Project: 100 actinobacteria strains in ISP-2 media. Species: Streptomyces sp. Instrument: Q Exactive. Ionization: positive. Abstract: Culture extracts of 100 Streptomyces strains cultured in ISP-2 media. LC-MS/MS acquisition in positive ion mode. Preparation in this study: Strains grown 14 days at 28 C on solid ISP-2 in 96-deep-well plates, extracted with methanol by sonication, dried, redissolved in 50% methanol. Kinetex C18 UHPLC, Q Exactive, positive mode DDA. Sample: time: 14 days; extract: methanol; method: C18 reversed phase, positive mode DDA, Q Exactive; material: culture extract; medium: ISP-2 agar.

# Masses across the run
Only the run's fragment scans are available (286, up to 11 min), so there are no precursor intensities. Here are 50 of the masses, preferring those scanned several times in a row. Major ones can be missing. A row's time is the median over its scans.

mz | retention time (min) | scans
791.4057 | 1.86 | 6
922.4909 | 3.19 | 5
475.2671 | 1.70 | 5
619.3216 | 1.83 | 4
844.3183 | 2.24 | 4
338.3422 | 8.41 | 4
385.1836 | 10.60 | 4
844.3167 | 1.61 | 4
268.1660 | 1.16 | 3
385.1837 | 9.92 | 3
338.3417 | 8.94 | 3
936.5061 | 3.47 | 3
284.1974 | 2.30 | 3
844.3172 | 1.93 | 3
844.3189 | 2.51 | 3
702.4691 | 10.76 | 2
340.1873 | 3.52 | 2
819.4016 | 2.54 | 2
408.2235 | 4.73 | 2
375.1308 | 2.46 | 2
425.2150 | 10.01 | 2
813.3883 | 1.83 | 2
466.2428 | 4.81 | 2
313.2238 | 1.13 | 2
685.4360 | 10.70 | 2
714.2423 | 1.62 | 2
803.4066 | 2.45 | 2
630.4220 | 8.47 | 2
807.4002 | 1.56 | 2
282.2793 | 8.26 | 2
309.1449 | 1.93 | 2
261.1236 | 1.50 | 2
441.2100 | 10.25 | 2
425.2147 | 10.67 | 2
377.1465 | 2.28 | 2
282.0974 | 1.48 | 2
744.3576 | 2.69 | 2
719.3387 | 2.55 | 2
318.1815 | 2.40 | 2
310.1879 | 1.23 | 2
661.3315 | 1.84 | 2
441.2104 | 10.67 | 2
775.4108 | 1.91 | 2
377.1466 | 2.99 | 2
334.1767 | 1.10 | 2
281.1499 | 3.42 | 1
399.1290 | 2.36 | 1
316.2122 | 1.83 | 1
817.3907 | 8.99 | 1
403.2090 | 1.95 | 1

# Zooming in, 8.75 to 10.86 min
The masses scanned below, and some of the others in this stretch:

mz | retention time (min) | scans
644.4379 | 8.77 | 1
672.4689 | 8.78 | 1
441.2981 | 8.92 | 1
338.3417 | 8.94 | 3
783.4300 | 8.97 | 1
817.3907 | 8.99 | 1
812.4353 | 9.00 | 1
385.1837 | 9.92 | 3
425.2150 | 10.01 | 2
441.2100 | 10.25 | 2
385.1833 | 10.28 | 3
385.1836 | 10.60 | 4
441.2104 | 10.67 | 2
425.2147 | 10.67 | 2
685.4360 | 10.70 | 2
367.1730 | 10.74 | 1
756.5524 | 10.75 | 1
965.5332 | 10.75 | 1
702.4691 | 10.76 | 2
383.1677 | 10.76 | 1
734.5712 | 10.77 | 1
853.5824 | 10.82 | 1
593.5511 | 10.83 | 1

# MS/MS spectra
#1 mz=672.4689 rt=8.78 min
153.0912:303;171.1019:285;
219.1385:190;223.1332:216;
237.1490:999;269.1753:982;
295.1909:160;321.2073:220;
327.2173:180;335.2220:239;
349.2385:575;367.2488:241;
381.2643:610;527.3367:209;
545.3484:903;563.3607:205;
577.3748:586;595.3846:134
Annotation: By mass alone: 171.1019 C9H15O3+. No formula scored well. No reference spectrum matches.

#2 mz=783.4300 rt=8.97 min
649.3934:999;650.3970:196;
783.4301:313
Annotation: Tentative composition C42H64NaO12+. (p = 0.54)

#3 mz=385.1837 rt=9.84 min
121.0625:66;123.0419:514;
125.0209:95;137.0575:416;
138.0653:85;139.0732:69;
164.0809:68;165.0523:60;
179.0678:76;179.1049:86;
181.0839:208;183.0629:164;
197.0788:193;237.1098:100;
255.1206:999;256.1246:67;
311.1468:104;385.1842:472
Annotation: Tentative composition C17H30NaO8+. (p = 0.60).
Peaks: 121.0625: C6H10NaO+; 123.0419: C5H8NaO2+; 125.0209: C4H6NaO3+; 137.0575: C6H10NaO2+; 139.0732: C6H12NaO2+; 165.0523: C7H10NaO3+; 179.0678: C8H12NaO3+; 179.1049: C9H16NaO2+; 181.0839: C8H14NaO3+; 183.0629: C7H12NaO4+; 197.0788: C8H14NaO4+ (C9H16O4 lost); 237.1098: C11H18NaO4+ (C6H12O4 lost); 255.1206: C11H20NaO5+ (C6H10O3 lost); 311.1468: C14H24NaO6+ (C3H6O2 lost); 385.1842: C17H30NaO8+ (precursor)

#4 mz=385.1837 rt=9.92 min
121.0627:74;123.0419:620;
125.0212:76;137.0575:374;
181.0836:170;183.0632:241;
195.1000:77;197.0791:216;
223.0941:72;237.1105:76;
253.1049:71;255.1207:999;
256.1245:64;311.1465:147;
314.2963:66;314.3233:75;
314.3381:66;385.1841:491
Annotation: Tentative composition C17H30NaO8+. (p = 0.60).
Peaks: 121.0627: C6H10NaO+; 123.0419: C5H8NaO2+; 125.0212: C4H6NaO3+; 137.0575: C6H10NaO2+; 181.0836: C8H14NaO3+; 183.0632: C7H12NaO4+; 195.1000: C9H16NaO3+ (C8H14O5 lost); 197.0791: C8H14NaO4+ (C9H16O4 lost); 223.0941: C10H16NaO4+ (C7H14O4 lost); 237.1105: C11H18NaO4+ (C6H12O4 lost); 253.1049: C11H18NaO5+ (C6H12O3 lost); 255.1207: C11H20NaO5+ (C6H10O3 lost); 311.1465: C14H24NaO6+ (C3H6O2 lost); 385.1841: C17H30NaO8+ (precursor)

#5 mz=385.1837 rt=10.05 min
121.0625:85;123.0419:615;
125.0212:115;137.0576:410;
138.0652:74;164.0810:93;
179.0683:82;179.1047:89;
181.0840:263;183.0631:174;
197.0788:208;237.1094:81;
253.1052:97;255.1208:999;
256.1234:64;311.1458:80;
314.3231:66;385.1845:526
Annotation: Tentative composition C17H30NaO8+. (p = 0.60).
Peaks: 121.0625: C6H10NaO+; 123.0419: C5H8NaO2+; 125.0212: C4H6NaO3+; 137.0576: C6H10NaO2+; 179.0683: C8H12NaO3+; 179.1047: C9H16NaO2+; 181.0840: C8H14NaO3+; 183.0631: C7H12NaO4+; 197.0788: C8H14NaO4+ (C9H16O4 lost); 237.1094: C11H18NaO4+ (C6H12O4 lost); 253.1052: C11H18NaO5+ (C6H12O3 lost); 255.1208: C11H20NaO5+ (C6H10O3 lost); 311.1458: C14H24NaO6+ (C3H6O2 lost); 385.1845: C17H30NaO8+ (precursor)

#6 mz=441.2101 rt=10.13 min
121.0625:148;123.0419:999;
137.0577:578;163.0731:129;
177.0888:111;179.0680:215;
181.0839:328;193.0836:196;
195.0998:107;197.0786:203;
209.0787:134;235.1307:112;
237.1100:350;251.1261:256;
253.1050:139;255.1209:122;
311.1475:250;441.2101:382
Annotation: C20H34NaO9+; most likely C20H34O9 as [M+Na]+. No structure assigned. (p = 0.86).
Peaks: 121.0625: C6H10NaO+; 123.0419: C5H8NaO2+; 137.0577: C6H10NaO2+; 163.0731: C8H12NaO2+; 177.0888: C9H14NaO2+; 179.0680: C8H12NaO3+; 181.0839: C8H14NaO3+; 193.0836: C9H14NaO3+; 195.0998: C9H16NaO3+; 197.0786: C8H14NaO4+; 209.0787: C9H14NaO4+; 235.1307: C12H20NaO3+; 237.1100: C11H18NaO4+; 251.1261: C12H20NaO4+ (C8H14O5 lost); 253.1050: C11H18NaO5+ (C9H16O4 lost); 255.1209: C11H20NaO5+ (C9H14O4 lost); 441.2101: C20H34NaO9+ (precursor)

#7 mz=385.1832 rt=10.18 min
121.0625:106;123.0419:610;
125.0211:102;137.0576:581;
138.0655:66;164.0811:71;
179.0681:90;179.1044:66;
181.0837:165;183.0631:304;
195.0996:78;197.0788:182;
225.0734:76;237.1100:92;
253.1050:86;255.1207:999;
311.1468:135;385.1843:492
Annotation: Tentative composition C17H30NaO8+. (p = 0.60).
Peaks: 121.0625: C6H10NaO+; 123.0419: C5H8NaO2+; 125.0211: C4H6NaO3+; 137.0576: C6H10NaO2+; 179.0681: C8H12NaO3+; 179.1044: C9H16NaO2+; 181.0837: C8H14NaO3+; 183.0631: C7H12NaO4+; 195.0996: C9H16NaO3+ (C8H14O5 lost); 197.0788: C8H14NaO4+ (C9H16O4 lost); 225.0734: C9H14NaO5+ (C8H16O3 lost); 237.1100: C11H18NaO4+ (C6H12O4 lost); 253.1050: C11H18NaO5+ (C6H12O3 lost); 255.1207: C11H20NaO5+ (C6H10O3 lost); 311.1468: C14H24NaO6+ (C3H6O2 lost); 385.1843: C17H30NaO8+ (precursor)

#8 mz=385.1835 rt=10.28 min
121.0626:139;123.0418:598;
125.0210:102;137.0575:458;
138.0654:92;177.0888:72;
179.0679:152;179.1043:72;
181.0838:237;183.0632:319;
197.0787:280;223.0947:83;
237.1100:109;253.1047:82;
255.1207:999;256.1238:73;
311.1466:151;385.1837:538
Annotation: Tentative composition C17H30NaO8+. (p = 0.60).
Peaks: 121.0626: C6H10NaO+; 123.0418: C5H8NaO2+; 125.0210: C4H6NaO3+; 137.0575: C6H10NaO2+; 177.0888: C9H14NaO2+; 179.0679: C8H12NaO3+; 179.1043: C9H16NaO2+; 181.0838: C8H14NaO3+; 183.0632: C7H12NaO4+; 197.0787: C8H14NaO4+ (C9H16O4 lost); 223.0947: C10H16NaO4+ (C7H14O4 lost); 237.1100: C11H18NaO4+ (C6H12O4 lost); 253.1047: C11H18NaO5+ (C6H12O3 lost); 255.1207: C11H20NaO5+ (C6H10O3 lost); 311.1466: C14H24NaO6+ (C3H6O2 lost); 385.1837: C17H30NaO8+ (precursor)

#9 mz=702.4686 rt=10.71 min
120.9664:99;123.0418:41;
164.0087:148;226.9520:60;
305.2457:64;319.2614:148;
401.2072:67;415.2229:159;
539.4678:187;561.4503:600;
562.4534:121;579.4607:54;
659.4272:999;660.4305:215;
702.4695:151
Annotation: C35H70NNaO9P+; most likely C35H70NO9P as [M+Na]+. No structure assigned. (p = 0.83). Likely class: Glycerophospholipids.
Peaks: 123.0418: C5H8NaO2+; 164.0087: C2H8NNaO4P+; 305.2457: C18H34NaO2+; 401.2072: C18H35NaO6P+; 415.2229: C19H37NaO6P+; 539.4678: C33H63O5+ (C2H7NNaO4P lost); 561.4503: C33H62NaO5+ (C2H8NO4P lost); 579.4607: C33H64NaO6+ (C2H6NO3P lost); 659.4272: C33H65NaO9P+ (C2H5N lost); 702.4695: C35H70NNaO9P+ (precursor)

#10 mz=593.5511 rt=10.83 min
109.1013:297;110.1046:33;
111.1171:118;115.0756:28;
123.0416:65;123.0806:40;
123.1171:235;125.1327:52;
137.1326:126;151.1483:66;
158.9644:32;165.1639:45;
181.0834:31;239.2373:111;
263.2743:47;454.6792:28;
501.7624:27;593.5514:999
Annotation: The ion is C38H73O4+. (p = 0.99).
Peaks: 109.1013: C8H13+; 111.1171: C8H15+; 115.0756: C6H11O2+; 123.0806: C8H11O+; 123.1171: C9H15+; 125.1327: C9H17+; 137.1326: C10H17+; 151.1483: C11H19+; 165.1639: C12H21+; 239.2373: C16H31O+; 263.2743: C19H35+; 593.5514: C38H73O4+ (precursor)

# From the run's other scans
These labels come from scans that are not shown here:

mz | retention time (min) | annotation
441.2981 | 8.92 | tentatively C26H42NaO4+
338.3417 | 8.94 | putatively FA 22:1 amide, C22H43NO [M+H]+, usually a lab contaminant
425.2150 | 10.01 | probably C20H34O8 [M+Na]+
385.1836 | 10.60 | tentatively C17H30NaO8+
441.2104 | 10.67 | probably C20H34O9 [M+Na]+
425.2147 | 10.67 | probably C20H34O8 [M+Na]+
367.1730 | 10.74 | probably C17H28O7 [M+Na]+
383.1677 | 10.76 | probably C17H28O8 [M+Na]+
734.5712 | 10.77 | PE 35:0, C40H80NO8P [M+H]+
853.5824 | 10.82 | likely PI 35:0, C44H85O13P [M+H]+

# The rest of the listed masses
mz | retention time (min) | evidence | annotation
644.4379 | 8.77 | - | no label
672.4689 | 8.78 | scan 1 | no label
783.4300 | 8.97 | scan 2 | tentatively C42H64NaO12+
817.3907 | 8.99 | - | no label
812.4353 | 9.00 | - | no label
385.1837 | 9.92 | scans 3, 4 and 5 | tentatively C17H30NaO8+
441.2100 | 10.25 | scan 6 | probably C20H34O9 [M+Na]+
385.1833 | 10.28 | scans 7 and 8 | tentatively C17H30NaO8+
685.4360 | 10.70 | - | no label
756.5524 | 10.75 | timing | probably [M+Na]+ of the molecule that gives 734.5712 (PE 35:0)
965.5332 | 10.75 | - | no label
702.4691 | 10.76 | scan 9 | probably C35H70NO9P [M+Na]+
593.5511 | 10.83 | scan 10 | C38H73O4+

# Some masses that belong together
- At 10.77 min, 2 masses probably come from one molecule, PE 35:0 (C40H80NO8P): 734.5712 [M+H]+ and 756.5524 [M+Na]+.